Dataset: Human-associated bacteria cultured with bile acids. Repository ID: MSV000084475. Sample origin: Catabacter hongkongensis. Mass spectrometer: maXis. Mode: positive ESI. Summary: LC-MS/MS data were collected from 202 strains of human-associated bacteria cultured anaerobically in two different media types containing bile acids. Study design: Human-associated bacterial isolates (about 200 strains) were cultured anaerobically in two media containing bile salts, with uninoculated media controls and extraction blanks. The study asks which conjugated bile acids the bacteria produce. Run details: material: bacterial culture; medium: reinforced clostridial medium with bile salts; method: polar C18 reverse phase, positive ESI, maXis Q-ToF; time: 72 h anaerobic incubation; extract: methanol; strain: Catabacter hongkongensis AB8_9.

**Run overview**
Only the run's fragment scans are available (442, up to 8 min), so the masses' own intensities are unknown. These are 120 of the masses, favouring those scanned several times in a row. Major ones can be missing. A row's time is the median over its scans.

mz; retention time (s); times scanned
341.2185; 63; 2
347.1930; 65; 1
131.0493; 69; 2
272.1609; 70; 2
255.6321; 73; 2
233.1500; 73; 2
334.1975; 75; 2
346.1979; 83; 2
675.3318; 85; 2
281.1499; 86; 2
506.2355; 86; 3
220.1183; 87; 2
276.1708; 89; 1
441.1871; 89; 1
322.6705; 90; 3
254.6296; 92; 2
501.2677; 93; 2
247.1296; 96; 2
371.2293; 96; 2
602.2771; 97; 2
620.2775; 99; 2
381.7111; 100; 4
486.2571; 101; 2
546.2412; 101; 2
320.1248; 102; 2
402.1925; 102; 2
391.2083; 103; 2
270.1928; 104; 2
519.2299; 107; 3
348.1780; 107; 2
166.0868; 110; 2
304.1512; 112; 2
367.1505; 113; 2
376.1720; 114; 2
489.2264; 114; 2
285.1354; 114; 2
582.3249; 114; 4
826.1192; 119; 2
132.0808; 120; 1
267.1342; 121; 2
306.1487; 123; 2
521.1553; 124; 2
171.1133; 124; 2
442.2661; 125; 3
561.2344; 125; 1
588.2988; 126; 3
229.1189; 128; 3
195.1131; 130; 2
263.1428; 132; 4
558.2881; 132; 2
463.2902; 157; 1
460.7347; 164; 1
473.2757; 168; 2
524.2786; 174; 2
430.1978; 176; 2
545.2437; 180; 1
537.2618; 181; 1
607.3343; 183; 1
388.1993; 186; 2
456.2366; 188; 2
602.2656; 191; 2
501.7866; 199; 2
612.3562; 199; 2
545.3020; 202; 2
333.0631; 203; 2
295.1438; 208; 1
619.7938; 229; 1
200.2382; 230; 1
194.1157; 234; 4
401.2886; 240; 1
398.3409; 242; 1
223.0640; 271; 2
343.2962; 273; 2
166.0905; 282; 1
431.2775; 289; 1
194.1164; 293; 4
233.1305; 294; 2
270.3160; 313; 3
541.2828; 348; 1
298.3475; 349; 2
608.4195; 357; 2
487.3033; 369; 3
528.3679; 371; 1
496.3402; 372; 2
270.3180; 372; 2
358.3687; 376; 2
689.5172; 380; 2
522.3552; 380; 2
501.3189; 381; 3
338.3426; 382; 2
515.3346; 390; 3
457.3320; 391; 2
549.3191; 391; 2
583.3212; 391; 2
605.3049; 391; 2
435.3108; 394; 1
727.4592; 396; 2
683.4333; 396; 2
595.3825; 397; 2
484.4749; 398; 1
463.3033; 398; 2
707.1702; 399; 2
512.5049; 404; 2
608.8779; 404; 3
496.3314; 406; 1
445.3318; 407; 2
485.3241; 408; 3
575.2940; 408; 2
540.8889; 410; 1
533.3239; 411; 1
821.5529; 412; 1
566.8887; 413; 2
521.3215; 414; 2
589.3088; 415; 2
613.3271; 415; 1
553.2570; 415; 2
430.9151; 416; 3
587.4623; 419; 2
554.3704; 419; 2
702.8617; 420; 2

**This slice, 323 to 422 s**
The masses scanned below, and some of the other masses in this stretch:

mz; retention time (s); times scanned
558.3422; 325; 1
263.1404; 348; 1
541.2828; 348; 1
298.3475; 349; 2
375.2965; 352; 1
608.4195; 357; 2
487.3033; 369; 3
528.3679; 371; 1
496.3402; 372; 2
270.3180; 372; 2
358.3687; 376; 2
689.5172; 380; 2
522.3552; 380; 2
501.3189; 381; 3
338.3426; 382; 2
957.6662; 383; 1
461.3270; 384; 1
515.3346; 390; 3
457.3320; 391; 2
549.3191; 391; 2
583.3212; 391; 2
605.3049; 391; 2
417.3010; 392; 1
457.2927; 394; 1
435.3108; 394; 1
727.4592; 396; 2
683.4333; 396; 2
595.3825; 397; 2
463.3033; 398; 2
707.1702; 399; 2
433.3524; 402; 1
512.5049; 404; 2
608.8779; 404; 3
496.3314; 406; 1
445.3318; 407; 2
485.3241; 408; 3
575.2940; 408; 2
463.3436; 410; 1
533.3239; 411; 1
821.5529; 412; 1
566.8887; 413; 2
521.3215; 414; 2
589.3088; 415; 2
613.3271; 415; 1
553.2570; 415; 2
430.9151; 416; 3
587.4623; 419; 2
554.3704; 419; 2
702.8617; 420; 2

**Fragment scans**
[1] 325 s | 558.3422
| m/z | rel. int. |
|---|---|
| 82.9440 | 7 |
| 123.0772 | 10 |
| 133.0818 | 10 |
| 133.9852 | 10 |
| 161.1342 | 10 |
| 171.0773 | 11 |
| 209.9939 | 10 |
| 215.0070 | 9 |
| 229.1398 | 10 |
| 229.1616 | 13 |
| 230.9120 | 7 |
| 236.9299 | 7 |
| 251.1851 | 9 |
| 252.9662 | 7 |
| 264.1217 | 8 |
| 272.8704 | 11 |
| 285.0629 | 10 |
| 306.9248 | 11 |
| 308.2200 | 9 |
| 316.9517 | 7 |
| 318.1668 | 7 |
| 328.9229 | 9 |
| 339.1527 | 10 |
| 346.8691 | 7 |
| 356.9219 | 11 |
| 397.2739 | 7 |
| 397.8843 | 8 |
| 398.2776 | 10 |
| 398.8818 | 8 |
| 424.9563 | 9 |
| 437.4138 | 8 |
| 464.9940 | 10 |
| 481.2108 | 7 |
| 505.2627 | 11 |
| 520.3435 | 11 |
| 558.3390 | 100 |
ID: Ion formula probably C30H49NNaO7+. Another ion of the same compound would help confirm this.

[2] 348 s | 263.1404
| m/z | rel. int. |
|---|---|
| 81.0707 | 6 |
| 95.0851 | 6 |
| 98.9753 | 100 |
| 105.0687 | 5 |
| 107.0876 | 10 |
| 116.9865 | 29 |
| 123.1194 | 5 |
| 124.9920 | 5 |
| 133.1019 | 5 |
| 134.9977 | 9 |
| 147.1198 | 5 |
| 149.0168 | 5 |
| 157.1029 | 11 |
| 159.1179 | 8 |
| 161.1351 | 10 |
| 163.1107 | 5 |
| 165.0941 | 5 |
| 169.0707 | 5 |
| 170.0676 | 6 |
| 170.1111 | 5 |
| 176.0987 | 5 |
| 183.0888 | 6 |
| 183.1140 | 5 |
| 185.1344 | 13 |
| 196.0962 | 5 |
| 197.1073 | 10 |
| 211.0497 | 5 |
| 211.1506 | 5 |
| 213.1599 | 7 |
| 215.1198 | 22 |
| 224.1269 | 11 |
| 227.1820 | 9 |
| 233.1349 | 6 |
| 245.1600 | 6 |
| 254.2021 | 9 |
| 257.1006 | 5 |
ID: Low-mass fragments fit 95.0851 C7H11+, 81.0707 C6H9+. No confident formula. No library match.

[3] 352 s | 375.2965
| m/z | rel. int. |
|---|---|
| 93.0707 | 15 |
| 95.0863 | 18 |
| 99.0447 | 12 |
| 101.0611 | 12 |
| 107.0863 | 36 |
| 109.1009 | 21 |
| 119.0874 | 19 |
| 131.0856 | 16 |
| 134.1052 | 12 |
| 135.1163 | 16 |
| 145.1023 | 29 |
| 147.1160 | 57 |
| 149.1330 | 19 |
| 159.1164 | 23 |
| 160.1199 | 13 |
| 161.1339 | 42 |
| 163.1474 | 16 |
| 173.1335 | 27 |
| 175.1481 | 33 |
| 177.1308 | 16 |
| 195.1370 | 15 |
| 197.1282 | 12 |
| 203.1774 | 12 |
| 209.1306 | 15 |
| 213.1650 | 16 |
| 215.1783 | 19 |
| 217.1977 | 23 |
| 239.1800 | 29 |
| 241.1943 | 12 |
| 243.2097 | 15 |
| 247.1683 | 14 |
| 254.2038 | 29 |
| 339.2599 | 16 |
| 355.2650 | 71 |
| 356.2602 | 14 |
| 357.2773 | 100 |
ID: Low-mass fragments fit 163.1474 C12H19+, 159.1164 C12H15+, 149.1330 C11H17+, 147.1160 C11H15+, 135.1163 C10H15+, 131.0856 C10H11+, 109.1009 C8H13+, 107.0863 C8H11+, 99.0447 C5H7O2+, 95.0863 C7H11+, 93.0707 C7H9+. No confident formula. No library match.

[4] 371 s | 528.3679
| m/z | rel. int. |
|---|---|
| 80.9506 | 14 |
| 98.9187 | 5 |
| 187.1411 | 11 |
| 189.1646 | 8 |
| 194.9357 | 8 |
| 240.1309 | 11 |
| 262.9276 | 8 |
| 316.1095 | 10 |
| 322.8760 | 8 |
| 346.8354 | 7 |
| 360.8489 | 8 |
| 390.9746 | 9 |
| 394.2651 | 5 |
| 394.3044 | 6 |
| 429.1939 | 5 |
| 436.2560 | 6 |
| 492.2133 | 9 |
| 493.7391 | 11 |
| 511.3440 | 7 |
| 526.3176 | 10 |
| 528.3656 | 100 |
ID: Ion formula C30H51NNaO5+; adduct and structure open. This scan alone may not settle the call.

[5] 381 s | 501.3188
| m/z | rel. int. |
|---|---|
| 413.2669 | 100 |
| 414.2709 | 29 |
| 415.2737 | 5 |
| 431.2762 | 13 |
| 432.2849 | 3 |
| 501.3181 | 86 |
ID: C28H46NaO6+; most likely C28H46O6 as [M+Na]+. No structure assigned. (p = 0.99). Class: Steroids and steroid derivatives.
Candidates for C28H46O6 [M+Na]+, with the chance of each: CCCC(=O)OC1CCC2(C)C(C1)CC(O)C1C2CC(O)C2(C)C(C(C)CCC(=O)O)CCC12 (in silico) 0.07; CC(CCC(=O)OCC=CCO)C1CCC2C3C(O)CC4CC(O)CCC4(C)C3CC(O)C12C 0.06; not listed 0.87
Peak formulas, by exact mass: 431.2762: C24H40NaO5+; 501.3181: C28H46NaO6+ precursor

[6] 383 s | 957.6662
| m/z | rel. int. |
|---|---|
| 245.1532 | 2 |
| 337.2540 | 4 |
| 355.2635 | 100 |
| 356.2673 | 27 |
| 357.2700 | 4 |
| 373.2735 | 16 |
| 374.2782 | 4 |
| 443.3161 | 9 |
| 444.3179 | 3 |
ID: C56H93O12+; most likely C28H46O6 as [2M+H]+. No structure assigned. Another ion of the same compound would help confirm this. (p = 0.87).
Peak formulas, by exact mass: 355.2635: C24H35O2+; 373.2735: C24H37O3+; 443.3161: C28H43O4+

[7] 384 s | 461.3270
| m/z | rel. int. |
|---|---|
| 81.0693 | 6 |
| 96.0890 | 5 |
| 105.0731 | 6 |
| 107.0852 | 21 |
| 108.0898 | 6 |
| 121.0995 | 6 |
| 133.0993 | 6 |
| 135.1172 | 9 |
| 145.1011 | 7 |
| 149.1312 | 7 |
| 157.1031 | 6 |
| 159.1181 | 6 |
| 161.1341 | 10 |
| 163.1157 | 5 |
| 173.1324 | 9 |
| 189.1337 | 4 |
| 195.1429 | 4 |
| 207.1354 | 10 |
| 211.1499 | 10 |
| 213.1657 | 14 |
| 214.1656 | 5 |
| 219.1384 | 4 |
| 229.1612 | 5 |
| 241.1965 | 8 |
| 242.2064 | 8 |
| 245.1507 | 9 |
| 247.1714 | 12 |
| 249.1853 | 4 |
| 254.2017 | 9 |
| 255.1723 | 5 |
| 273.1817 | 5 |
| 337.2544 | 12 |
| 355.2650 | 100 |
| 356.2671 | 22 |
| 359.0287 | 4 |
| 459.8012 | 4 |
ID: Appears at about the same time as scan 6, and the two masses fit one molecule, C28H46O6, as [2M+H]+ there and [M+H-H2O]+ here. So this ion is probably C28H45O5+.
Peak formulas, by exact mass: 81.0693: C6H9+; 107.0852: C8H11+; 135.1172: C10H15+; 145.1011: C11H13+; 173.1324: C13H17+; 219.1384: C14H19O2+; 241.1965: C18H25+; 355.2650: C24H35O2+

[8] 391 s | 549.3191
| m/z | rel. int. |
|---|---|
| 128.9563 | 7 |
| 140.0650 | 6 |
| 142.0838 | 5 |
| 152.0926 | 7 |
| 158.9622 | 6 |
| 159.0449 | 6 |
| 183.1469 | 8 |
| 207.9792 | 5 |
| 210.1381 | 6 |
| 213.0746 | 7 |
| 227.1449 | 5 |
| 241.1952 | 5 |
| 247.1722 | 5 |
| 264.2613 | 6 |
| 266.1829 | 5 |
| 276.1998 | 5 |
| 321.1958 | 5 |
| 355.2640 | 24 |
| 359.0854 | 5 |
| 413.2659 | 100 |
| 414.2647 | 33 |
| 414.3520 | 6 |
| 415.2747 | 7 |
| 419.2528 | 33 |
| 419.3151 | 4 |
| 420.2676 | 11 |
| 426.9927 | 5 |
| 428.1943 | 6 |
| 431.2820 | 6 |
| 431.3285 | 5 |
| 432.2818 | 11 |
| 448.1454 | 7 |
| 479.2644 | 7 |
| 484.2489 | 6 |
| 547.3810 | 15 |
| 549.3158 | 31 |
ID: Ion formula probably C32H46NaO6+. This scan alone may not settle the call. (p = 0.77).
Peak formulas, by exact mass: 159.0449: C10H7O2+; 213.0746: C10H13O5+; 241.1952: C18H25+; 355.2640: C24H35O2+; 413.2659: C24H38NaO4+; 420.2676: C28H36O3+•; 549.3158: C32H46NaO6+ precursor

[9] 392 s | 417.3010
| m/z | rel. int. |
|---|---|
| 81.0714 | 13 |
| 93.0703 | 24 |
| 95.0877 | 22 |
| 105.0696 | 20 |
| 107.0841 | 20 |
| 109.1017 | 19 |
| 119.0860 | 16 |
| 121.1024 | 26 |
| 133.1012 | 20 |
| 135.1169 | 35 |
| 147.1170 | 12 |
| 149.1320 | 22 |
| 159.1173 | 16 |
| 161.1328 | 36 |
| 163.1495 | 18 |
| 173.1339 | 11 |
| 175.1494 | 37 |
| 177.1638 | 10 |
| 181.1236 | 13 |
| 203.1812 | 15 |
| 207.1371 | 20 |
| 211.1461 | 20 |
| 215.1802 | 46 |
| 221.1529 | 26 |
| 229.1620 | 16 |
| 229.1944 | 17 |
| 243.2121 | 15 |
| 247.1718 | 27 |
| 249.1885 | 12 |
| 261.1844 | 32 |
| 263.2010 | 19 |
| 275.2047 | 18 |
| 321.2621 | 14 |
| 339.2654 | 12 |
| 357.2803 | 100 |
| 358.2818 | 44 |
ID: Ion formula C26H41O4+; adduct and structure open. (p = 1.00). Class: Steroids and steroid derivatives.
Candidates, with the chance of each: CC(=O)OC1CCC2(C)C(=CCC3C2CCC2(C)C(C(C)CCC(=O)O)CCC32)C1 as [M+H]+ 0.10; CC(=O)OC1CCC2(C)C(CCC3C2CC(O)C2(C)C(C(C)CCC(=O)O)CCC32)C1 as [M+H-H2O]+ 0.10; not listed 0.80
Peak formulas, by exact mass: 93.0703: C7H9+; 105.0696: C8H9+; 109.1017: C8H13+; 119.0860: C9H11+; 133.1012: C10H13+; 135.1169: C10H15+; 147.1170: C11H15+; 149.1320: C11H17+; 159.1173: C12H15+; 161.1328: C12H17+; 177.1638: C13H21+; 207.1371: C13H19O2+; 215.1802: C16H23+; 221.1529: C14H21O2+; 229.1944: C17H25+; 243.2121: C18H27+; 261.1844: C17H25O2+; 263.2010: C17H27O2+; 357.2803: C24H37O2+

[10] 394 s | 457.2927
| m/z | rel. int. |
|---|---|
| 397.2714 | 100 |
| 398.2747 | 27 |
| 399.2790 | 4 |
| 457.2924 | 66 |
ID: Ion formula probably C26H42NaO5+. (p = 0.77).
Candidates for C26H42O5 [M+Na]+, with the chance of each: CC(=O)OC1CCC2(C)C3CCC4(C)C(CCC4(O)C(C)OC(C)=O)C3CCC2(C)C1 0.16; CC(=O)OC1CC2CC(O)CCC2(C)C2CCC3(C)C(C(C)CCC(=O)O)CCC3C12 0.06; CC(=O)OC1CC2C3(C)CCC(OC(C)=O)C(C)(C)C3CCC2(C)C2(C)CCC(O)C12 0.04; CC(=O)OC1CC2C(CCC3CC(O)CCC32C)C2CCC(C(C)CCC(=O)O)C12C 0.03; not listed 0.71
Peak formulas, by exact mass: 397.2714: C24H38NaO3+; 457.2924: C26H42NaO5+ precursor

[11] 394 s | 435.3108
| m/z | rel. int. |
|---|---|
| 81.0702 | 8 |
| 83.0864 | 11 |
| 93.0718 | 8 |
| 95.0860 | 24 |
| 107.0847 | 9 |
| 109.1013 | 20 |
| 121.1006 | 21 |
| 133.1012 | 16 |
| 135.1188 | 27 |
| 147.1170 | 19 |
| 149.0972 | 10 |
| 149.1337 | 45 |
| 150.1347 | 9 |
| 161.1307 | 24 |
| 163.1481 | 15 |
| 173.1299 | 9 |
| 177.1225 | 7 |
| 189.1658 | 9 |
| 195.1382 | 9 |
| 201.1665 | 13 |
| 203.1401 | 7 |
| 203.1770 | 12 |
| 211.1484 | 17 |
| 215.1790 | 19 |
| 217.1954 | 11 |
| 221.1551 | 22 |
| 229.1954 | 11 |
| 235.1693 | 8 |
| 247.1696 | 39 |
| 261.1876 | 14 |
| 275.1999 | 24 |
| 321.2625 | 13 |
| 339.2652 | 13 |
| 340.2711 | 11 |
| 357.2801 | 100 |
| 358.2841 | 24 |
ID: [M+H]+ of C26H42O5; a weak lead is CC(=O)OC1CCC2(C)C(CCC3C2CC(O)C2(C)C(C(C)CCC(=O)O)CCC32)C1 or something close to it. (p = 0.50). Class: Steroids and steroid derivatives.
Candidates for C26H42O5 [M+H]+, with the chance of each: CC(=O)OC1CCC2(C)C(CCC3C2CC(O)C2(C)C(C(C)CCC(=O)O)CCC32)C1 0.09; CC(=O)OC1CC2CC(O)CCC2(C)C2CCC3(C)C(C(C)CCC(=O)O)CCC3C12 0.05; not listed 0.86
Peak formulas, by exact mass: 81.0702: C6H9+; 83.0864: C6H11+; 95.0860: C7H11+; 107.0847: C8H11+; 109.1013: C8H13+; 121.1006: C9H13+; 133.1012: C10H13+; 147.1170: C11H15+; 163.1481: C12H19+; 195.1382: C12H19O2+; 211.1484: C16H19+; 215.1790: C16H23+; 217.1954: C16H25+; 229.1954: C17H25+; 235.1693: C15H23O2+; 247.1696: C16H23O2+; 275.1999: C18H27O2+; 321.2625: C17H37O5+; 357.2801: C24H37O2+

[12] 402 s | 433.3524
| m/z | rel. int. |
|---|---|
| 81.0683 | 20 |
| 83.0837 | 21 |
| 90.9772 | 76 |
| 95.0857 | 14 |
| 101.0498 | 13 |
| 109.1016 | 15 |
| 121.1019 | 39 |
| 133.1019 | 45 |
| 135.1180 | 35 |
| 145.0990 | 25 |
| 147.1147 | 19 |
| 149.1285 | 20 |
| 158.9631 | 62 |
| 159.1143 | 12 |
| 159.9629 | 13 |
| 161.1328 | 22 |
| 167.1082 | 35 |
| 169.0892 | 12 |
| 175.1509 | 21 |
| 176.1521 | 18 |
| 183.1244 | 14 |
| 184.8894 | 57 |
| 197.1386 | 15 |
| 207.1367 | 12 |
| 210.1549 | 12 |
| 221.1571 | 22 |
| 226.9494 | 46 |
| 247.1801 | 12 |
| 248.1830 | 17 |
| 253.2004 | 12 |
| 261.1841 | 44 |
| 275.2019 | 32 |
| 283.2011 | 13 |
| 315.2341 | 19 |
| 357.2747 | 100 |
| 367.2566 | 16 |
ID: Low-mass fragments fit 161.1328 C12H17+, 149.1285 C6H17N2O2+, 133.1019 C10H13+, 121.1019 C9H13+, 109.1016 C8H13+, 95.0857 C7H11+. No confident formula. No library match.

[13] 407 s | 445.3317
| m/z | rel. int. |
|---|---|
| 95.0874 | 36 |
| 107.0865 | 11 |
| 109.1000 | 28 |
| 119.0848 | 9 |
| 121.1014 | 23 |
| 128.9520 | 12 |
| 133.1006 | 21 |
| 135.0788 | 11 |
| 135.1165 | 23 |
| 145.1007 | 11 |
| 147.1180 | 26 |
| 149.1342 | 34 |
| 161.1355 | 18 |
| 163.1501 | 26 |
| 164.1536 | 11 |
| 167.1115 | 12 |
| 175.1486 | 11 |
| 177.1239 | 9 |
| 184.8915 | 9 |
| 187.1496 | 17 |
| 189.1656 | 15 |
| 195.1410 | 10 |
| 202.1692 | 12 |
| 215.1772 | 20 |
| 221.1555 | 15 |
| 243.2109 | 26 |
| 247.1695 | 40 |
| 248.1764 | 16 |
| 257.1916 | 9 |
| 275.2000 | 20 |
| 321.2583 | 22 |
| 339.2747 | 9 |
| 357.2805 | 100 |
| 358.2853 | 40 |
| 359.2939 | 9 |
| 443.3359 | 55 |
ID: Ion formula C28H45O4+; adduct and structure open.

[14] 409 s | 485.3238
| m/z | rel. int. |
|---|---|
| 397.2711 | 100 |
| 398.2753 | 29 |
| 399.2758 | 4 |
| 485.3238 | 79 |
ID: C28H46NaO5+; most likely C28H46O5 as [M+Na]+. No structure assigned. (p = 0.97).
Candidates for C28H46O5 [M+Na]+, with the chance of each: CCCC(=O)OC1CCC2(C)C(C1)CC(O)C1C2CCC2(C)C(C(C)CCC(=O)O)CCC12 (in silico) 0.06; CC(CCC(=O)OCC=CCO)C1CCC2C3CCC4CC(O)CCC4(C)C3CC(O)C12C 0.04; CCCC(=O)OC1CCC2(C)C(CCC3C2CC(O)C2(C)C(C(C)CCC(=O)O)CCC32)C1 (in silico) 0.04; not listed 0.86
Peak formulas, by exact mass: 397.2711: C24H38NaO3+; 485.3238: C28H46NaO5+ precursor

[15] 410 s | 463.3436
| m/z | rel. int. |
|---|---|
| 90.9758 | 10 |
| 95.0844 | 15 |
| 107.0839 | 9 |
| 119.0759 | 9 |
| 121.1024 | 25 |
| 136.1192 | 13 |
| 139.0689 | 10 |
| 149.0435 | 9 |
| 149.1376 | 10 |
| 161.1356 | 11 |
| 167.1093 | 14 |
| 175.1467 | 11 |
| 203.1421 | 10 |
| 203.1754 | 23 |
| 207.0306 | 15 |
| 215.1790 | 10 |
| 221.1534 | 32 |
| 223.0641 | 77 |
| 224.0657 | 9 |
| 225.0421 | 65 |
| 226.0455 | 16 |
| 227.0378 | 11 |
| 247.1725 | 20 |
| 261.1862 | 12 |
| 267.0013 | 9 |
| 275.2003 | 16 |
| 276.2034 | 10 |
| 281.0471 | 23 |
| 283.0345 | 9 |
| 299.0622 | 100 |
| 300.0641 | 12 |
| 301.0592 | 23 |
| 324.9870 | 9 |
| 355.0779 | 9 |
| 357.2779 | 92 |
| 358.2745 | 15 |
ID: Elutes with scan 14, and together they fit one molecule, C28H46O5, as [M+Na]+ there and [M+H]+ here. So this ion is probably C28H47O5+.

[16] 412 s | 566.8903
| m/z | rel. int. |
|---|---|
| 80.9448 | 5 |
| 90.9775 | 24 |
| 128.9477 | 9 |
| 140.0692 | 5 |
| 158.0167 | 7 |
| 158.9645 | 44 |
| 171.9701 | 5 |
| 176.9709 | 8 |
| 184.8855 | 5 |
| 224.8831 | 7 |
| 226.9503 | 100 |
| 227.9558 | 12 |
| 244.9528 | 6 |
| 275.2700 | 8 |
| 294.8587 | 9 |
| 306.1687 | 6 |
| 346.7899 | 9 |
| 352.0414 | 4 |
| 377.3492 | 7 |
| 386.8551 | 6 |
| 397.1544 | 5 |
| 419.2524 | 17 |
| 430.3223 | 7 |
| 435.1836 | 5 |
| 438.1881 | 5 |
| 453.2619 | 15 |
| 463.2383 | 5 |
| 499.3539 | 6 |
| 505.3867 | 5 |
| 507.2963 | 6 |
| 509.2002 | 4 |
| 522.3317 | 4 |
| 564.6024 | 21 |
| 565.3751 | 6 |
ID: Reads as salt cluster ion. This scan alone may not settle the call. (p = 0.77)

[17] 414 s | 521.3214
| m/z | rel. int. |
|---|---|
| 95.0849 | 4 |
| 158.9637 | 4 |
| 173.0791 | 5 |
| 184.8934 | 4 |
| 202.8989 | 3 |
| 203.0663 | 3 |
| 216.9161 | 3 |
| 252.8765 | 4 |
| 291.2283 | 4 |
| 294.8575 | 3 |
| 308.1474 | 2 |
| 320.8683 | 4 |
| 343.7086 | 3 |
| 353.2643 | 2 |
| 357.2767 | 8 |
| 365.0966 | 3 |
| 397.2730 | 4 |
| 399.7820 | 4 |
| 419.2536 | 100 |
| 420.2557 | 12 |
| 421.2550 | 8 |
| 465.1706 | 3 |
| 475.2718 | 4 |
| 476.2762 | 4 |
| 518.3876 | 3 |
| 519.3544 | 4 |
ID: Candidate ion formulas, none certain: C28H45N2O7+ 0.18. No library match.

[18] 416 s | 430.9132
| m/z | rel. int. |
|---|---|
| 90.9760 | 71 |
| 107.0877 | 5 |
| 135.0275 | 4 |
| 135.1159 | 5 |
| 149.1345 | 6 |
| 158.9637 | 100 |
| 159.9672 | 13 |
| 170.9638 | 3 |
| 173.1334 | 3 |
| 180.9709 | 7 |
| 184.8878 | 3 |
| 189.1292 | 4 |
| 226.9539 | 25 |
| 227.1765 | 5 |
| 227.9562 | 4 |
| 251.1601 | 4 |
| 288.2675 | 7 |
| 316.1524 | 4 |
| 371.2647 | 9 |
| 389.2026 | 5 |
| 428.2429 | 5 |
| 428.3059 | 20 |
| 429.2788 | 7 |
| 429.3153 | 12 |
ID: Reads as salt cluster ion. (p = 0.80)

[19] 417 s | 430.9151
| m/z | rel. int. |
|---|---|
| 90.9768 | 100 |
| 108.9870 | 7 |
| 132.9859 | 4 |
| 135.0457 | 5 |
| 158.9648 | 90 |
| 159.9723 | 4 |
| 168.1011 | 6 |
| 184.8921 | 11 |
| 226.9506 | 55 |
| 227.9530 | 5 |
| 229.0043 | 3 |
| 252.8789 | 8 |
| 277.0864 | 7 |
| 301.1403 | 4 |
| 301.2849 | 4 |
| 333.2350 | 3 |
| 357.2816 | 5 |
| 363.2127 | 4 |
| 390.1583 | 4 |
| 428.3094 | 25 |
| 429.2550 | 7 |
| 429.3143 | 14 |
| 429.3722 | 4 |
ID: Reads as salt cluster ion. (p = 0.84)

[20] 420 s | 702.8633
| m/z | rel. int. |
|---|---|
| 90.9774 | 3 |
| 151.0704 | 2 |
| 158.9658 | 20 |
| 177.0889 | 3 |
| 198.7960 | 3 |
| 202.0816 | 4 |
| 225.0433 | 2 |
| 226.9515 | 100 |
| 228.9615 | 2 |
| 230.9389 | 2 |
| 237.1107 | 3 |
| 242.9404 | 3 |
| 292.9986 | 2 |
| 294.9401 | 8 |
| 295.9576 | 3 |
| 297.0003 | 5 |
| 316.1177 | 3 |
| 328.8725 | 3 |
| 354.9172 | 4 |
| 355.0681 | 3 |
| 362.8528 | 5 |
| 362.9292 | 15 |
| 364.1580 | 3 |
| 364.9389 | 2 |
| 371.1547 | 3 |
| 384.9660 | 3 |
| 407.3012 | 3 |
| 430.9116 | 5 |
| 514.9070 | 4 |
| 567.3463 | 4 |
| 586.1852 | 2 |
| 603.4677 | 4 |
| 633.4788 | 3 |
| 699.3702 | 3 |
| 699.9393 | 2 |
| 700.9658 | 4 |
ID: Reads as salt cluster ion. (p = 0.82)

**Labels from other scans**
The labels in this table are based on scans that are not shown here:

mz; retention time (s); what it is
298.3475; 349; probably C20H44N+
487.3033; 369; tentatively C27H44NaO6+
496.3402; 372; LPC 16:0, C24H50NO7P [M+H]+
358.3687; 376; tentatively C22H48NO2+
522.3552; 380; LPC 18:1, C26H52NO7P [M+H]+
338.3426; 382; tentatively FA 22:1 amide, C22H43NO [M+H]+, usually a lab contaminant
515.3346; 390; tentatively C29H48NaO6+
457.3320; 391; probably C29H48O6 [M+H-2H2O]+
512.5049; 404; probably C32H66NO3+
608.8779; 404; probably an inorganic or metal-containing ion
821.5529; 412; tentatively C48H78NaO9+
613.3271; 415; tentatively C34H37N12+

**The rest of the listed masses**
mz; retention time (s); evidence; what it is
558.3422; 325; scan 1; tentatively C30H49NNaO7+
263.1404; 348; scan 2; unknown
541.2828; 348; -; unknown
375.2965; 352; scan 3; unknown
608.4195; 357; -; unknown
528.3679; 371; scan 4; probably C30H51NNaO5+
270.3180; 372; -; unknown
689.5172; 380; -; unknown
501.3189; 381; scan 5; probably C28H46O6 [M+Na]+
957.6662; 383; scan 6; probably C28H46O6 [2M+H]+
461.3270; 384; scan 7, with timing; probably [M+H-H2O]+ of the molecule that gives 957.6662 (C28H46O6)
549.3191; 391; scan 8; tentatively C32H46NaO6+
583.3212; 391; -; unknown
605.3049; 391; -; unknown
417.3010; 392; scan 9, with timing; probably [M+H-H2O]+ of the molecule that gives 435.3108 (C26H42O5)
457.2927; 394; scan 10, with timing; probably [M+Na]+ of the molecule that gives 435.3108 (C26H42O5)
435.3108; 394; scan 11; tentatively CC(=O)OC1CCC2(C)C(CCC3C2CC(O)C2(C)C(C(C)CCC(=O)O)CCC32)C1 or an isomer, C26H42O5 [M+H]+
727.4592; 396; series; likely an ethoxylated polymer, one of a series 44.026 Da apart in neutral mass
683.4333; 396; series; likely an ethoxylated polymer, one of a series 44.026 Da apart in neutral mass
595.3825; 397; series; likely an ethoxylated polymer, one of a series 44.026 Da apart in neutral mass
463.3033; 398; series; likely an ethoxylated polymer, one of a series 44.026 Da apart in neutral mass
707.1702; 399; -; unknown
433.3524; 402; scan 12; unknown
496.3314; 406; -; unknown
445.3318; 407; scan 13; probably C28H45O4+
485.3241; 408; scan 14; probably C28H46O5 [M+Na]+
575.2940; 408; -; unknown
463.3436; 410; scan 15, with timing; probably [M+H]+ of the molecule that gives 485.3241 (C28H46O5)
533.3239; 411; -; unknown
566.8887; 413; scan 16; probably a salt cluster ion
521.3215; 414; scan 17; unknown
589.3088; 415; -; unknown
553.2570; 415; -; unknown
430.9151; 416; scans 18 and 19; probably a salt cluster ion
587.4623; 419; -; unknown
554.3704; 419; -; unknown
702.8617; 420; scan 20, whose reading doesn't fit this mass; unknown

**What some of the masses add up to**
- At 383 s, 2 masses probably come from one molecule, C28H46O6: 957.6662 [2M+H]+ and 461.3270 [M+H-H2O]+.
- At 394 s, 3 masses probably come from one molecule, tentatively CC(=O)OC1CCC2(C)C(CCC3C2CC(O)C2(C)C(C(C)CCC(=O)O)CCC32)C1 or an isomer (C26H42O5): 435.3108 [M+H]+, 457.2927 [M+Na]+ and 417.3010 [M+H-H2O]+.
- At 408 s, 2 masses probably come from one molecule, C28H46O5: 485.3241 [M+Na]+ and 463.3436 [M+H]+.